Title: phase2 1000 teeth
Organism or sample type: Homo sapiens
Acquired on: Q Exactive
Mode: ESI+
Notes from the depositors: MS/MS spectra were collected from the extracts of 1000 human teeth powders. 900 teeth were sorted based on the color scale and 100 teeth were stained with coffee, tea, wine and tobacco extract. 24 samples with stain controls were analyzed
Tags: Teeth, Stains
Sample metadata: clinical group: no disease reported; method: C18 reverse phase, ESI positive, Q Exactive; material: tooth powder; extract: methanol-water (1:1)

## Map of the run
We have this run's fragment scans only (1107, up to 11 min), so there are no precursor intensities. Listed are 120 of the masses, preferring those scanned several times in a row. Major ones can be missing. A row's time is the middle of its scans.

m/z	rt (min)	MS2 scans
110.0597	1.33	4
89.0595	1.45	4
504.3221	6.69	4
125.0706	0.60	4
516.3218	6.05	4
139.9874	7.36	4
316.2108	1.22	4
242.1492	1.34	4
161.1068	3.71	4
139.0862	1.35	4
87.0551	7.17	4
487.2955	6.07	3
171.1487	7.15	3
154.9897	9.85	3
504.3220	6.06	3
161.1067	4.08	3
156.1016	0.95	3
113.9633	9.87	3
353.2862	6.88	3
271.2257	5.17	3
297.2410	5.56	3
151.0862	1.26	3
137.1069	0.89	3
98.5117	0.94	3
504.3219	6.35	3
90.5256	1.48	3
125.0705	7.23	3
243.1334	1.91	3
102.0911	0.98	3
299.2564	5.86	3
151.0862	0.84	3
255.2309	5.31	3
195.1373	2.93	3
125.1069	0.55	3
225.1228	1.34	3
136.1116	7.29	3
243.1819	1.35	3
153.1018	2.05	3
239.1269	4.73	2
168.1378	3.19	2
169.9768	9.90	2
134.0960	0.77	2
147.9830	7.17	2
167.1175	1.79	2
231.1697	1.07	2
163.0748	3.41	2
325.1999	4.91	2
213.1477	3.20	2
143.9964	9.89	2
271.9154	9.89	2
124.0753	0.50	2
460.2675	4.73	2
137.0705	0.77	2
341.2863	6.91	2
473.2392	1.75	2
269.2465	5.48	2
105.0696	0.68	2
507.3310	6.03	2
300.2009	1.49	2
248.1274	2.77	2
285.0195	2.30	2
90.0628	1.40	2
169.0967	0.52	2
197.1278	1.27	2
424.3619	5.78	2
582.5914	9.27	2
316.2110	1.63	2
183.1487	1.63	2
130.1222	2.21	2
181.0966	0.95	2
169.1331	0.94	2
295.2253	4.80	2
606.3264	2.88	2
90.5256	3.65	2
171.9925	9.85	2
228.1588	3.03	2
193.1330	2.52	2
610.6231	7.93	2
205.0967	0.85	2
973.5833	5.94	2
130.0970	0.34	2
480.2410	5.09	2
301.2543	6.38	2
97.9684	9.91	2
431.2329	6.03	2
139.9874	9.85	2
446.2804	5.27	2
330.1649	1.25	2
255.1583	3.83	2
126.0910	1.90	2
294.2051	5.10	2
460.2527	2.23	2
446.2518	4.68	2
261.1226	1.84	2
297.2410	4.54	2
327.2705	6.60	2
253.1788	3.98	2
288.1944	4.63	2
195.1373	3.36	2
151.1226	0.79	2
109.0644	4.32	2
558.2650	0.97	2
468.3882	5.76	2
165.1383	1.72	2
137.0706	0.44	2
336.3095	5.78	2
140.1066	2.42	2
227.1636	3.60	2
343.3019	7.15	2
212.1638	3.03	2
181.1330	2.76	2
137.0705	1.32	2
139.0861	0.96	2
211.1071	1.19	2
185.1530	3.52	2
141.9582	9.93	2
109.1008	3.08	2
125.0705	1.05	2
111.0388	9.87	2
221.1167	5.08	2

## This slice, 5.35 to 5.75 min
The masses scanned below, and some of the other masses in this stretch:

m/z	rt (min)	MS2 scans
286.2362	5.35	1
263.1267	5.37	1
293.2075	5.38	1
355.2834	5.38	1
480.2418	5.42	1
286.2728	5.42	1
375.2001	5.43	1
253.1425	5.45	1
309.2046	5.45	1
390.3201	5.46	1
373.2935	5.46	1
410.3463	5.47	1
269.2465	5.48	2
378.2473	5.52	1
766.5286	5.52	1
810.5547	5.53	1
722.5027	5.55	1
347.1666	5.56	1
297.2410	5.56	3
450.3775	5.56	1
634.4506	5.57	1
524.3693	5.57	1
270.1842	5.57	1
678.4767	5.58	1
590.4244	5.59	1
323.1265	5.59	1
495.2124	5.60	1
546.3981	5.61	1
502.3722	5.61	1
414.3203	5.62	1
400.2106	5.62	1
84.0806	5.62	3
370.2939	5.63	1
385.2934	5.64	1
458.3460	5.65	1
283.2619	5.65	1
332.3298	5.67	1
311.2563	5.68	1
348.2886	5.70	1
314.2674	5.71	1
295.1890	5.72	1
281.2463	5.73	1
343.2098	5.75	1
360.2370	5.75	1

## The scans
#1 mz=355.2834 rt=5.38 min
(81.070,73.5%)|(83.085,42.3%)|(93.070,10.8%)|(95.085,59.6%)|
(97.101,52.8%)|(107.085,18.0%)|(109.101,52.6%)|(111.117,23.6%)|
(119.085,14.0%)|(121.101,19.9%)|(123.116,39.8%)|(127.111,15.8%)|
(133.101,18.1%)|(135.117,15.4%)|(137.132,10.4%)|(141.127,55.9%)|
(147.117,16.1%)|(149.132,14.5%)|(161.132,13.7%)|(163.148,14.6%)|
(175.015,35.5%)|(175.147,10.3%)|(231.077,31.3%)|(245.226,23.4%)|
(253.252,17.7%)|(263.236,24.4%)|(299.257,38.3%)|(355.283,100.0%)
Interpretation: Ion formula C21H39O4+; adduct and structure open. Estimated probability 1.00.
Annotated peaks: 355.283: precursor; 299.257: C18H35O3+; 263.236: C18H31O+; 253.252: C17H33O+; 245.226: C18H29+; 175.147: C13H19+; 163.148: C12H19+; 161.132: C12H17+; 149.132: C11H17+; 147.117: C11H15+; 141.127: C9H17O+; 137.132: C10H17+; 135.117: C10H15+; 133.101: C10H13+; 127.111: C8H15O+; 123.116: C9H15+; 121.101: C9H13+; 119.085: C9H11+; 111.117: C8H15+; 109.101: C8H13+; 107.085: C8H11+; 97.101: C7H13+; 95.085: C7H11+; 93.070: C7H9+; 83.085: C6H11+; 81.070: C6H9+

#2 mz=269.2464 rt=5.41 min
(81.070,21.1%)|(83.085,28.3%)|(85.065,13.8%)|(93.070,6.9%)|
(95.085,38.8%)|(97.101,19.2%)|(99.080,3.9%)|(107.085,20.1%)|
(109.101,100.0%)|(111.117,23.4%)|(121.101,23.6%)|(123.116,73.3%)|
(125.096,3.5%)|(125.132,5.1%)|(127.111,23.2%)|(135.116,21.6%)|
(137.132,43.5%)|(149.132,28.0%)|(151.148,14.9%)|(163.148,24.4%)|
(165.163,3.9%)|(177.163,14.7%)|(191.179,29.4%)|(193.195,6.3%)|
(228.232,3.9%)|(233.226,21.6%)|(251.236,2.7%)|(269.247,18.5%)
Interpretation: Ion formula C17H33O2+; adduct and structure open. Estimated probability 1.00.
Annotated peaks: 269.247: precursor; 233.226: C17H29+; 193.195: C14H25+; 191.179: C14H23+; 151.148: C11H19+; 137.132: C10H17+; 135.116: C10H15+; 127.111: C8H15O+; 125.132: C9H17+; 123.116: C9H15+; 121.101: C9H13+; 111.117: C8H15+; 109.101: C8H13+; 107.085: C8H11+; 97.101: C7H13+; 95.085: C7H11+; 93.070: C7H9+; 85.065: C5H9O+; 83.085: C6H11+; 81.070: C6H9+

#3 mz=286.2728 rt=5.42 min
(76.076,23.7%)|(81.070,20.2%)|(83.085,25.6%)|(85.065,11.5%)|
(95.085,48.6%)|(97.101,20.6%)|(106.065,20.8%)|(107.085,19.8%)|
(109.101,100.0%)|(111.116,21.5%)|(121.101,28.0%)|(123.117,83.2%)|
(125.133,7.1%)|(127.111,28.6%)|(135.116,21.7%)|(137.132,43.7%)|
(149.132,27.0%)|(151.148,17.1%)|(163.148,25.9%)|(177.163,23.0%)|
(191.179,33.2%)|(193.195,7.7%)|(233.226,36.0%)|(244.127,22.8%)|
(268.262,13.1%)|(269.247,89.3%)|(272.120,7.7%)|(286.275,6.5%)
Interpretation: Ion formula C17H36NO2+; adduct and structure open. Estimated probability 1.00.
Annotated peaks: 286.275: precursor; 269.247: C17H33O2+; 268.262: C17H34NO+; 233.226: C17H29+; 193.195: C14H25+; 191.179: C14H23+; 151.148: C11H19+; 149.132: C11H17+; 137.132: C10H17+; 135.116: C10H15+; 127.111: C8H15O+; 125.133: C9H17+; 123.117: C9H15+; 121.101: C9H13+; 111.116: C8H15+; 109.101: C8H13+; 107.085: C8H11+; 97.101: C7H13+; 95.085: C7H11+; 85.065: C5H9O+; 83.085: C6H11+; 81.070: C6H9+

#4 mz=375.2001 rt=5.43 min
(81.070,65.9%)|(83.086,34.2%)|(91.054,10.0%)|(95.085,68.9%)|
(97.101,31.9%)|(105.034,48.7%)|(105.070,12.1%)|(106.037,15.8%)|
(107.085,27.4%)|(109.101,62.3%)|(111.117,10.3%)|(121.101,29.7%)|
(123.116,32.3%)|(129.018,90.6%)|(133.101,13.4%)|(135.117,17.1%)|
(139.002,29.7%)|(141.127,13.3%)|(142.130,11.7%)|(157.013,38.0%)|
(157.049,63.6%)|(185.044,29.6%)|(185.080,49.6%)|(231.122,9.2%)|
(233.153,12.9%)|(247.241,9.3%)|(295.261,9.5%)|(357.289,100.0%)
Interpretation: Likely formula C18H30O8 ([M+H]+, ion C18H31O8+). Estimated probability 0.88.
Annotated peaks: 233.153: C15H21O2+; 231.122: C11H19O5+; 185.080: C9H13O4+; 185.044: C8H9O5+; 157.049: C7H9O4+; 157.013: C6H5O5+; 141.127: C9H17O+; 135.117: C10H15+; 133.101: C10H13+; 129.018: C5H5O4+; 123.116: C9H15+; 121.101: C9H13+; 111.117: C8H15+; 109.101: C8H13+; 107.085: C8H11+; 105.070: C8H9+; 105.034: C7H5O+; 97.101: C7H13+; 95.085: C7H11+; 91.054: C7H7+; 83.086: C6H11+; 81.070: C6H9+

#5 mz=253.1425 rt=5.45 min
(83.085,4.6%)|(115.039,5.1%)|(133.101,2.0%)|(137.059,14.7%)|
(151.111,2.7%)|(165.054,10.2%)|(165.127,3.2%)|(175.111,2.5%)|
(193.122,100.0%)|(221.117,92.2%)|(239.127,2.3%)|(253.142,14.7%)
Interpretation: Ion formula C14H21O4+; adduct and structure open. Estimated probability 1.00.
Annotated peaks: 253.142: precursor; 221.117: C13H17O3+; 193.122: C12H17O2+; 165.054: C9H9O3+; 137.059: C8H9O2+; 115.039: C5H7O3+; 83.085: C6H11+

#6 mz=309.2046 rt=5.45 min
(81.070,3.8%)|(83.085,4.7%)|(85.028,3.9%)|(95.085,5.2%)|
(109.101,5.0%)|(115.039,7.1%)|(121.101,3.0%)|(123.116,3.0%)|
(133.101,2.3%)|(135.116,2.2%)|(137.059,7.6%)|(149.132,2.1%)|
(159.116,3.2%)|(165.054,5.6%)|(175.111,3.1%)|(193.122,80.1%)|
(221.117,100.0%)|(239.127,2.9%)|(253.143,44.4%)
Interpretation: Likely formula C18H28O4 ([M+H]+, ion C18H29O4+). Estimated probability 0.97.
Annotated peaks: 253.143: C14H21O4+; 221.117: C13H17O3+; 193.122: C12H17O2+; 165.054: C9H9O3+; 137.059: C8H9O2+; 115.039: C5H7O3+; 109.101: C8H13+; 95.085: C7H11+; 83.085: C6H11+

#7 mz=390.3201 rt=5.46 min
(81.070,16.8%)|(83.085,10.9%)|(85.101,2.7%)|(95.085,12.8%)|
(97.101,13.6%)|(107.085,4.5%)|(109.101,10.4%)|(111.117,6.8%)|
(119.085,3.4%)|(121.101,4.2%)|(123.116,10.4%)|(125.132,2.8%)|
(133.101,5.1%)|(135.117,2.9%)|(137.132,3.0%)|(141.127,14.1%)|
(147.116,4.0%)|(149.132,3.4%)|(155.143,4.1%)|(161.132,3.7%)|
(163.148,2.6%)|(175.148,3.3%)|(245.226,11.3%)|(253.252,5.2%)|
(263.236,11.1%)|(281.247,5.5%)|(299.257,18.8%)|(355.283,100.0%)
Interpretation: Ion formula C21H44NO5+; adduct and structure open. Estimated probability 1.00.
Annotated peaks: 355.283: C21H39O4+; 299.257: C18H35O3+; 281.247: C18H33O2+; 263.236: C18H31O+; 253.252: C17H33O+; 245.226: C18H29+; 155.143: C10H19O+; 147.116: C11H15+; 141.127: C9H17O+; 133.101: C10H13+; 123.116: C9H15+; 121.101: C9H13+; 111.117: C8H15+; 109.101: C8H13+; 107.085: C8H11+; 97.101: C7H13+; 95.085: C7H11+; 83.085: C6H11+; 81.070: C6H9+

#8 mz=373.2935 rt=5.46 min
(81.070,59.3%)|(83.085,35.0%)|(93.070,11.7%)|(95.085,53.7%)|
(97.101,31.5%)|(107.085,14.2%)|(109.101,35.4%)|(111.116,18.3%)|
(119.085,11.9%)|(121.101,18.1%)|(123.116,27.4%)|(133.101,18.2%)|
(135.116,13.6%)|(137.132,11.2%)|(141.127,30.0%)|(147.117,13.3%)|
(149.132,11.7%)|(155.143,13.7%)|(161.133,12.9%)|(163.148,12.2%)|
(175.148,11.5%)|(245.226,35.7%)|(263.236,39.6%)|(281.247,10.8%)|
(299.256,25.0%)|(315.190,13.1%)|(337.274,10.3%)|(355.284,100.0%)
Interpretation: Tentatively the lipid MG 18:1;O (C21H40O5, [M+H]+). Estimated probability 0.69.
Annotated peaks: 355.284: C21H39O4+; 337.274: C21H37O3+; 299.256: C18H35O3+; 281.247: C18H33O2+; 263.236: C18H31O+; 245.226: C18H29+; 175.148: C13H19+; 163.148: C12H19+; 161.133: C12H17+; 155.143: C10H19O+; 149.132: C11H17+; 147.117: C11H15+; 141.127: C9H17O+; 137.132: C10H17+; 135.116: C10H15+; 133.101: C10H13+; 123.116: C9H15+; 121.101: C9H13+; 119.085: C9H11+; 111.116: C8H15+; 109.101: C8H13+; 107.085: C8H11+; 97.101: C7H13+; 95.085: C7H11+; 93.070: C7H9+; 83.085: C6H11+; 81.070: C6H9+

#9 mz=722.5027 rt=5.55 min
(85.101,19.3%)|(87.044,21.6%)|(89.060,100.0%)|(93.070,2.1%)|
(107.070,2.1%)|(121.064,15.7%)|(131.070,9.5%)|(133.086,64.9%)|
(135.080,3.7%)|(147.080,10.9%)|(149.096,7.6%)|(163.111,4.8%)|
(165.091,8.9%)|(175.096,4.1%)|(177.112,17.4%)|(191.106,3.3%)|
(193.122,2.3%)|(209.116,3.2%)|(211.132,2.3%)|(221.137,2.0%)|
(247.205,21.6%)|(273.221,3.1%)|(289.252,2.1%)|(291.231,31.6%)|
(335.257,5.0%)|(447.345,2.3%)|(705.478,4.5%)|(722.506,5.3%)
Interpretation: Tentatively CCCCCCCCCc1ccc(OCCOCCOCCOCCOCCOCCOCCOCCOCCOCCOCCO)cc1 or a related isomer (C37H68O12, [M+NH4]+). Estimated probability 0.52. Class: Phenol ethers.
Chance of each structure for C37H68O12 [M+NH4]+: CCCCCCCCCc1ccc(OCCOCCOCCOCCOCCOCCOCCOCCOCCOCCOCCO)cc1 (37%); CCCCCCC(C)(C)c1ccc(OCCOCCOCCOCCOCCOCCOCCOCCOCCOCCOCCO)cc1 (11%); CCC(C)CCC(CC)c1ccc(OCCOCCOCCOCCOCCOCCOCCOCCOCCOCCOCCO)cc1 (6%); none of these (46%)
Annotated peaks: 722.506: precursor; 705.478: C37H69O12+; 335.257: C21H35O3+; 291.231: C19H31O2+; 247.205: C17H27O+; 177.112: C8H17O4+; 175.096: C8H15O4+; 165.091: C10H13O2+; 163.111: C11H15O+; 149.096: C10H13O+; 147.080: C10H11O+; 133.086: C6H13O3+; 131.070: C6H11O3+; 121.064: C8H9O+; 89.060: C4H9O2+; 87.044: C4H7O2+; 85.101: C6H13+

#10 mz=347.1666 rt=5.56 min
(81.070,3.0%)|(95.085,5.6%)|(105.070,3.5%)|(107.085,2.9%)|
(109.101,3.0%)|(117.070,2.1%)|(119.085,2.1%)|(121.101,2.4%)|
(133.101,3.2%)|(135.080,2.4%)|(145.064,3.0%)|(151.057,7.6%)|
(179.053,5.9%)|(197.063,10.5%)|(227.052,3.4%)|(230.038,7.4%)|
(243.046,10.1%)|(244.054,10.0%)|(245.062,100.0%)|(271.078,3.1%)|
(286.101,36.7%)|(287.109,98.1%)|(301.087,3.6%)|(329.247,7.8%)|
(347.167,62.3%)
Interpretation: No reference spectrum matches. Candidate ion formulas, none certain: C20H27O3S+, score 0.31. Fragments with one fitting formula: 95.085 C7H11+.

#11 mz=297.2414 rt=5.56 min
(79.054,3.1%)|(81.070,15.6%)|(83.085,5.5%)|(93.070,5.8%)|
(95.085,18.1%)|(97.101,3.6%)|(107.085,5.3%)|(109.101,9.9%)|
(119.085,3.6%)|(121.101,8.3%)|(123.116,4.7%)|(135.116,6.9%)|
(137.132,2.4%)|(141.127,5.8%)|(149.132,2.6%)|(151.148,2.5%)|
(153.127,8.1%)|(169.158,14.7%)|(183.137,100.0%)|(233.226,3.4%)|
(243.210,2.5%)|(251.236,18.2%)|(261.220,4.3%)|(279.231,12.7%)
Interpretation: Ion formula C18H33O3+; adduct and structure open. Estimated probability 0.99.
Annotated peaks: 279.231: C18H31O2+; 261.220: C18H29O+; 251.236: C17H31O+; 183.137: C11H19O2+; 169.158: C11H21O+; 153.127: C10H17O+; 141.127: C9H17O+; 135.116: C10H15+; 123.116: C9H15+; 121.101: C9H13+; 109.101: C8H13+; 107.085: C8H11+; 95.085: C7H11+; 93.070: C7H9+; 83.085: C6H11+; 81.070: C6H9+

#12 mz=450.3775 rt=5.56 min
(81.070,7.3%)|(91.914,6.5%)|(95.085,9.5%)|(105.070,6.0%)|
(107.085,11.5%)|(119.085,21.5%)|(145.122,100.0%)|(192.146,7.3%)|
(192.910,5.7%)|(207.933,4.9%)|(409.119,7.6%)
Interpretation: Best ion formula, uncertain: C24H52NO6+. Estimated probability 0.81.
Annotated peaks: 145.122: C8H17O2+; 119.085: C9H11+; 107.085: C8H11+; 105.070: C8H9+; 95.085: C7H11+; 81.070: C6H9+

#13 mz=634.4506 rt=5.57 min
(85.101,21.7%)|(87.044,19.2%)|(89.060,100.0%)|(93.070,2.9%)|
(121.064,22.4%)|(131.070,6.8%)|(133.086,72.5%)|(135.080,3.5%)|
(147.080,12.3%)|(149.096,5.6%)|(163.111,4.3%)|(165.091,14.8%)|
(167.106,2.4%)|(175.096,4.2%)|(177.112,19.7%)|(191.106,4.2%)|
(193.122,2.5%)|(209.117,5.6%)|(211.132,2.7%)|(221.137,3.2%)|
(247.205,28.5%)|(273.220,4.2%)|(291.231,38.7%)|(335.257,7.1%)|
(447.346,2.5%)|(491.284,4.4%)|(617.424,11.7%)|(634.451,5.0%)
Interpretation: [M+NH4]+, C33H60O10, CCCCCCCCCc1ccc(OCCOCCOCCOCCOCCOCCOCCOCCOCCO)cc1, Nonoxynol-9 [level 2]. (Phenol ethers).
Annotated peaks: 634.451: precursor; 617.424: C33H61O10+; 491.284: C24H43O10+ from *c1ccc(OCCOCCOCCOCCOCCOCCOCCOCCOCCO)cc1; 335.257: C21H35O3+ from *CCOCCOCCOc1ccc(CCCCCCCCC)cc1; 291.231: C19H31O2+ from *CCOCCOc1ccc(CCCCCCCCC)cc1; 273.220: C19H29O+; 247.205: C17H27O+ from *CCOc1ccc(CCCCCCCCC)cc1; 221.137: C10H21O5+ from *CCOCCOCCOCCOCCO; 211.132: C12H19O3+; 209.117: C12H17O3+; 193.122: C12H17O2+; 191.106: C12H15O2+; 177.112: C8H17O4+ from *CCOCCOCCOCCO; 175.096: C8H15O4+; 165.091: C10H13O2+; 163.111: C11H15O+; 149.096: C10H13O+; 147.080: C10H11O+; 135.080: C9H11O+; 133.086: C6H13O3+ from *CCOCCOCCO; 131.070: C6H11O3+; 121.064: C8H9O+; 93.070: C7H9+; 89.060: C4H9O2+ from *CCOCCO; 87.044: C4H7O2+; 85.101: C6H13+ from *CCCCCC

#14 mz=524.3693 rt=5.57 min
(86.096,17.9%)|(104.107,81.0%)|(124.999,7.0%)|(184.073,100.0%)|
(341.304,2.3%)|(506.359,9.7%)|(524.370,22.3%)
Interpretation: LPC 18:0, C26H54NO7P, [M+H]+; lysophosphatidylcholine by its class-specific fragments.
Annotated peaks: 524.370: precursor; 506.359: C26H53NO6P+; 184.073: C5H15NO4P+; 124.999: C2H6O4P+; 104.107: C5H14NO+; 86.096: C5H12N+

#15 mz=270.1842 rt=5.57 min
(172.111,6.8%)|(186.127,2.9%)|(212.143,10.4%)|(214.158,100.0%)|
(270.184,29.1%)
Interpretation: Likely formula C18H23NO ([M+H]+, ion C18H24NO+). Estimated probability 0.88. Class: Indoles and derivatives.
Annotated peaks: 270.184: precursor; 214.158: C15H20N+; 212.143: C15H18N+; 172.111: C12H14N+

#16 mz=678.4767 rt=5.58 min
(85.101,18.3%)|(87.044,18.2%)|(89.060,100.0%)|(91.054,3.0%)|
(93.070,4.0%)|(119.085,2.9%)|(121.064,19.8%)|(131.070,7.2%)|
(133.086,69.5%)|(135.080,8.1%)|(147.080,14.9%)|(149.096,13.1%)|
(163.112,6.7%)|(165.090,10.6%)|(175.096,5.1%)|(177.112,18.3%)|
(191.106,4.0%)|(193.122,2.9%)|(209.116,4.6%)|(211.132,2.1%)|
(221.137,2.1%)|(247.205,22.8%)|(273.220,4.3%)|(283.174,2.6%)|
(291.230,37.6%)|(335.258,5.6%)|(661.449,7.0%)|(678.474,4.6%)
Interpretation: Tentatively CCCCCCCCCc1ccc(OCCOCCOCCOCCOCCOCCOCCOCCOCCOCCO)cc1 or a related isomer (C35H64O11, [M+NH4]+). Estimated probability 0.52. Class: Phenol ethers.
Chance of each structure for C35H64O11 [M+NH4]+: CCCCCCCCCc1ccc(OCCOCCOCCOCCOCCOCCOCCOCCOCCOCCO)cc1 (18%); CCCCCCC(C)(C)c1ccc(OCCOCCOCCOCCOCCOCCOCCOCCOCCOCCO)cc1 (14%); CC(C)CC(C)CC(C)c1ccc(OCCOCCOCCOCCOCCOCCOCCOCCOCCOCCO)cc1 (6%); none of these (62%)
Annotated peaks: 678.474: precursor; 661.449: C35H65O11+; 335.258: C21H35O3+; 291.230: C19H31O2+; 273.220: C19H29O+; 247.205: C17H27O+; 209.116: C12H17O3+; 191.106: C12H15O2+; 177.112: C8H17O4+; 175.096: C8H15O4+; 165.090: C10H13O2+; 163.112: C11H15O+; 149.096: C10H13O+; 147.080: C10H11O+; 135.080: C9H11O+; 133.086: C6H13O3+; 131.070: C6H11O3+; 121.064: C8H9O+; 93.070: C7H9+; 89.060: C4H9O2+; 87.044: C4H7O2+; 85.101: C6H13+

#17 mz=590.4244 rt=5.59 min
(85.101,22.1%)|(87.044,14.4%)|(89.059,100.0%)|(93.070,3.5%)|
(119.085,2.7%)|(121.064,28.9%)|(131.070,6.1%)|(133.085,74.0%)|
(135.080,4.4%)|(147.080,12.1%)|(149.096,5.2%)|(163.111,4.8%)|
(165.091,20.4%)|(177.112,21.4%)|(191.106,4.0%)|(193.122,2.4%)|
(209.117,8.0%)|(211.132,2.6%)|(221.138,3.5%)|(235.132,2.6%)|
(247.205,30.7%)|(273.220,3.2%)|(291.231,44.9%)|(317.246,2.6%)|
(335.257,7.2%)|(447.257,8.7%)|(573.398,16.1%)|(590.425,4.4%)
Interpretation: Tentatively CCCCCCCCCc1ccc(OCCOCCOCCOCCOCCOCCOCCOCCO)cc1 or a related isomer (C31H56O9, [M+NH4]+). Estimated probability 0.52. Class: Phenol ethers.
Chance of each structure for C31H56O9 [M+NH4]+: CCCCCCCCCc1ccc(OCCOCCOCCOCCOCCOCCOCCOCCO)cc1 (30%); CCCCCCC(C)(C)c1ccc(OCCOCCOCCOCCOCCOCCOCCOCCO)cc1 (20%); none of these (50%)
Annotated peaks: 590.425: precursor; 573.398: C31H57O9+; 447.257: C22H39O9+; 291.231: C19H31O2+; 247.205: C17H27O+; 209.117: C12H17O3+; 165.091: C10H13O2+; 163.111: C11H15O+; 149.096: C10H13O+; 147.080: C10H11O+; 135.080: C9H11O+; 131.070: C6H11O3+; 121.064: C8H9O+; 87.044: C4H7O2+; 85.101: C6H13+

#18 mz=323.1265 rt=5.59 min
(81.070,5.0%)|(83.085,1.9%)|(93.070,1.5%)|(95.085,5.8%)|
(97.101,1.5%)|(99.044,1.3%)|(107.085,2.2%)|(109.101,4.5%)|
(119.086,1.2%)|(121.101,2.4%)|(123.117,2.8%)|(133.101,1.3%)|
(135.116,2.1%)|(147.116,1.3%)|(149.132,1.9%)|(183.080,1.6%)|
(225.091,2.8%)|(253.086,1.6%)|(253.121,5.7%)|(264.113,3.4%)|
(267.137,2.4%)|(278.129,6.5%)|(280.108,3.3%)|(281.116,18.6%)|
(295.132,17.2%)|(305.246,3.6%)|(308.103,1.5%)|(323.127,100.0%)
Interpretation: Ion formula C20H19O4+; adduct and structure open. Estimated probability 0.93.
Annotated peaks: 323.127: precursor; 295.132: C19H19O3+; 281.116: C18H17O3+; 280.108: C18H16O3+•; 278.129: C19H18O2+•; 267.137: C18H19O2+; 264.113: C18H16O2+•; 253.121: C17H17O2+; 253.086: C16H13O3+; 225.091: C15H13O2+; 183.080: C13H11O+; 133.101: C10H13+; 121.101: C9H13+; 119.086: C9H11+; 109.101: C8H13+; 107.085: C8H11+; 99.044: C5H7O2+; 95.085: C7H11+; 93.070: C7H9+; 83.085: C6H11+; 81.070: C6H9+

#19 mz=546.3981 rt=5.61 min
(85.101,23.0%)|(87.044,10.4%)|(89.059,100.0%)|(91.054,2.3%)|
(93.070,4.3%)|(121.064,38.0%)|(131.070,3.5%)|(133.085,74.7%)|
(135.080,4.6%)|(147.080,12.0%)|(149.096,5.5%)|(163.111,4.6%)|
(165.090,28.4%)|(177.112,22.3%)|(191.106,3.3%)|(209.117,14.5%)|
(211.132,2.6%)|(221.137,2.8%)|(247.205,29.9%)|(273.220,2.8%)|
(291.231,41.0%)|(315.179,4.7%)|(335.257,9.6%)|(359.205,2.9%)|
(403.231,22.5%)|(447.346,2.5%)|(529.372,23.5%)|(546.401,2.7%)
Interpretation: Tentatively CCCCCCCCCc1ccc(OCCOCCOCCOCCOCCOCCOCCO)cc1 or a related isomer (C29H52O8, [M+NH4]+). Estimated probability 0.52. Class: Benzene and substituted derivatives.
Chance of each structure for C29H52O8 [M+NH4]+: CCCCCCCCCc1ccc(OCCOCCOCCOCCOCCOCCOCCO)cc1 (22%); CCCCCCC(C)(C)c1ccc(OCCOCCOCCOCCOCCOCCOCCO)cc1 (18%); none of these (60%)
Annotated peaks: 546.401: precursor; 529.372: C29H53O8+; 403.231: C20H35O8+; 315.179: C16H27O6+; 291.231: C19H31O2+; 247.205: C17H27O+; 209.117: C12H17O3+; 165.090: C10H13O2+; 163.111: C11H15O+; 149.096: C10H13O+; 147.080: C10H11O+; 135.080: C9H11O+; 121.064: C8H9O+; 93.070: C7H9+; 87.044: C4H7O2+; 85.101: C6H13+

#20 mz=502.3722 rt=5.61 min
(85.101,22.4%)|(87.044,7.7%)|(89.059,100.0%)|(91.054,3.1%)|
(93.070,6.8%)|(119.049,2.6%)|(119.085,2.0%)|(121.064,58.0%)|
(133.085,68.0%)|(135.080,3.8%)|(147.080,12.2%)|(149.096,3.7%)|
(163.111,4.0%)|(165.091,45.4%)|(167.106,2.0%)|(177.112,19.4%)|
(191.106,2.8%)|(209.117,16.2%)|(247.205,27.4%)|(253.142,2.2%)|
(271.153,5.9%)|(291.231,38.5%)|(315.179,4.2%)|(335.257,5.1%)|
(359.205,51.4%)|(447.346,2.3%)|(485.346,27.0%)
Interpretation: Likely formula C27H48O7 ([M+NH4]+, ion C27H52NO7+). Estimated probability 1.00. Class: Benzene and substituted derivatives.
Chance of each structure for C27H48O7 [M+NH4]+: CCCCCCC(C)(C)c1ccc(OCCOCCOCCOCCOCCOCCO)cc1 (21%); CCCCCCCCCc1ccc(OCCOCCOCCOCCOCCOCCO)cc1 (14%); none of these (65%)
Annotated peaks: 485.346: C27H49O7+; 359.205: C18H31O7+; 315.179: C16H27O6+; 271.153: C14H23O5+; 247.205: C17H27O+; 209.117: C12H17O3+; 165.091: C10H13O2+; 163.111: C11H15O+; 147.080: C10H11O+; 121.064: C8H9O+; 93.070: C7H9+; 87.044: C4H7O2+; 85.101: C6H13+

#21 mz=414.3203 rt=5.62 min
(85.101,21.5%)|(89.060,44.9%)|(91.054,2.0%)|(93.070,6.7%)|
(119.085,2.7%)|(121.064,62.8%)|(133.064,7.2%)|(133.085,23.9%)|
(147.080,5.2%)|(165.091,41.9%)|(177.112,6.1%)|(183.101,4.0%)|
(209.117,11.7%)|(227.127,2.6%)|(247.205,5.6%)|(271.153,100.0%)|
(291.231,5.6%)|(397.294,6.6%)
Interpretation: Likely formula C23H40O5 ([M+NH4]+, ion C23H44NO5+). Estimated probability 1.00.
Annotated peaks: 397.294: C23H41O5+; 271.153: C14H23O5+; 209.117: C12H17O3+; 165.091: C10H13O2+; 147.080: C10H11O+; 133.064: C9H9O+; 121.064: C8H9O+; 93.070: C7H9+; 85.101: C6H13+

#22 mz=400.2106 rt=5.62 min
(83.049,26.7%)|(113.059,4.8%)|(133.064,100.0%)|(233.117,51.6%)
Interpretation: Ion formula C23H30NO5+; adduct and structure open. Estimated probability 0.97. Class: Benzene and substituted derivatives.
Annotated peaks: 233.117: C14H17O3+; 133.064: C9H9O+; 113.059: C6H9O2+; 83.049: C5H7O+

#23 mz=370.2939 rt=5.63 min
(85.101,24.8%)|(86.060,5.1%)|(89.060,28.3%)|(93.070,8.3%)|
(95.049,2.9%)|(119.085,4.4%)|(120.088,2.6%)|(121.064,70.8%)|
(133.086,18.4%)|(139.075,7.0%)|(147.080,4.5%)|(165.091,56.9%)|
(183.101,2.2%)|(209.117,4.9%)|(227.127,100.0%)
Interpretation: Ion formula C21H40NO4+; adduct and structure open. Estimated probability 1.00. Class: Phenol ethers.
Annotated peaks: 227.127: C12H19O4+; 165.091: C10H13O2+; 147.080: C10H11O+; 139.075: C8H11O2+; 121.064: C8H9O+; 119.085: C9H11+; 93.070: C7H9+; 85.101: C6H13+

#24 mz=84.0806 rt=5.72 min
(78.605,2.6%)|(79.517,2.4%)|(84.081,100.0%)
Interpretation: Ion formula C5H10N+; adduct and structure open. This scan alone may not settle the call.

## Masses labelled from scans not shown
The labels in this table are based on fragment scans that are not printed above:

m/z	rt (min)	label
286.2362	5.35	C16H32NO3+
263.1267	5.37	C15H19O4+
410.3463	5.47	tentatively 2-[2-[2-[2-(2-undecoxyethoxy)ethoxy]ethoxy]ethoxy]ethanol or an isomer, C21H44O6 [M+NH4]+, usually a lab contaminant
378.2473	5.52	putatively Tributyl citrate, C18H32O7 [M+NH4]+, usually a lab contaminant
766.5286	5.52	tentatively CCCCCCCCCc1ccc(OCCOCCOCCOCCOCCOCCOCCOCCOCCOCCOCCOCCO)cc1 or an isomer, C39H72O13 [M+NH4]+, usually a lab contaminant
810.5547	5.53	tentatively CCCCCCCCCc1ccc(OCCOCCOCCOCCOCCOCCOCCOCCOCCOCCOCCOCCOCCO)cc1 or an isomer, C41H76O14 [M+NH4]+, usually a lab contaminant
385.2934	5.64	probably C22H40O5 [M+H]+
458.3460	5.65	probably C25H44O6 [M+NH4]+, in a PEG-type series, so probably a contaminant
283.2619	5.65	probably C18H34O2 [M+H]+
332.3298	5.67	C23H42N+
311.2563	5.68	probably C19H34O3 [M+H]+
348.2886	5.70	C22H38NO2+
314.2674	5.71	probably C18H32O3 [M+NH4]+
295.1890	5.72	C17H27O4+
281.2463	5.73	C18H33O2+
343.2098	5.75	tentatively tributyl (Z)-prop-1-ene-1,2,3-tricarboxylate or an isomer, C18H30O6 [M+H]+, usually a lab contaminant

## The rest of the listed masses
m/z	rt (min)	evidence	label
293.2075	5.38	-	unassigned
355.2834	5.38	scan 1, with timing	probably [M+H-H2O]+ of the molecule that gives 373.2935 (tentatively MG 18:1;O)
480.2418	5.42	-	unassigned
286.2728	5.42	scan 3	C17H36NO2+
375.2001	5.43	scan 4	probably C18H30O8 [M+H]+
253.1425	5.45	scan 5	C14H21O4+
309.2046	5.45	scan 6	probably C18H28O4 [M+H]+
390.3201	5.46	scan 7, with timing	probably [M+NH4]+ of the molecule that gives 373.2935 (tentatively MG 18:1;O)
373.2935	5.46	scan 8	tentatively MG 18:1;O, C21H40O5 [M+H]+
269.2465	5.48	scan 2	C17H33O2+
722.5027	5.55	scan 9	tentatively CCCCCCCCCc1ccc(OCCOCCOCCOCCOCCOCCOCCOCCOCCOCCOCCO)cc1 or an isomer, C37H68O12 [M+NH4]+, usually a lab contaminant
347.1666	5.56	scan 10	unassigned
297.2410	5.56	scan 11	C18H33O3+
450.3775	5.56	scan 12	tentatively C24H52NO6+
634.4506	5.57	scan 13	putatively Nonoxynol-9, C33H60O10 [M+NH4]+, usually a lab contaminant
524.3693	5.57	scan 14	LPC 18:0, C26H54NO7P [M+H]+
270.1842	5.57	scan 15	probably C18H23NO [M+H]+
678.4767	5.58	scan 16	tentatively CCCCCCCCCc1ccc(OCCOCCOCCOCCOCCOCCOCCOCCOCCOCCO)cc1 or an isomer, C35H64O11 [M+NH4]+, usually a lab contaminant
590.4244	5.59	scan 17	tentatively CCCCCCCCCc1ccc(OCCOCCOCCOCCOCCOCCOCCOCCO)cc1 or an isomer, C31H56O9 [M+NH4]+, usually a lab contaminant
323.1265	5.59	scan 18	C20H19O4+
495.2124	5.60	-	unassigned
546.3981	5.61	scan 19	tentatively CCCCCCCCCc1ccc(OCCOCCOCCOCCOCCOCCOCCO)cc1 or an isomer, C29H52O8 [M+NH4]+, usually a lab contaminant
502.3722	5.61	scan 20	probably C27H48O7 [M+NH4]+, in a PEG-type series, so probably a contaminant
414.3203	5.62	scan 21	probably C23H40O5 [M+NH4]+, in a PEG-type series, so probably a contaminant
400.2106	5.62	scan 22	C23H30NO5+
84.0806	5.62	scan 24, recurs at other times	probably C5H10N+ (perhaps background, or a peak's tail)
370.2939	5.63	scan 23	C21H40NO4+, in a PEG-type series, so probably a contaminant
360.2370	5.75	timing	probably [M+NH4]+ of the molecule that gives 343.2098 (tentatively tributyl (Z)-prop-1-ene-1,2,3-tricarboxylate or an isomer), usually a lab contaminant

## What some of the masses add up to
- At 5.46 min, 3 masses probably come from one molecule, tentatively MG 18:1;O (C21H40O5): 373.2935 [M+H]+, 390.3201 [M+NH4]+ and 355.2834 [M+H-H2O]+.
- At 5.75 min, 2 masses probably come from one molecule, tentatively tributyl (Z)-prop-1-ene-1,2,3-tricarboxylate or an isomer (C18H30O6), usually a lab contaminant: 343.2098 [M+H]+ and 360.2370 [M+NH4]+.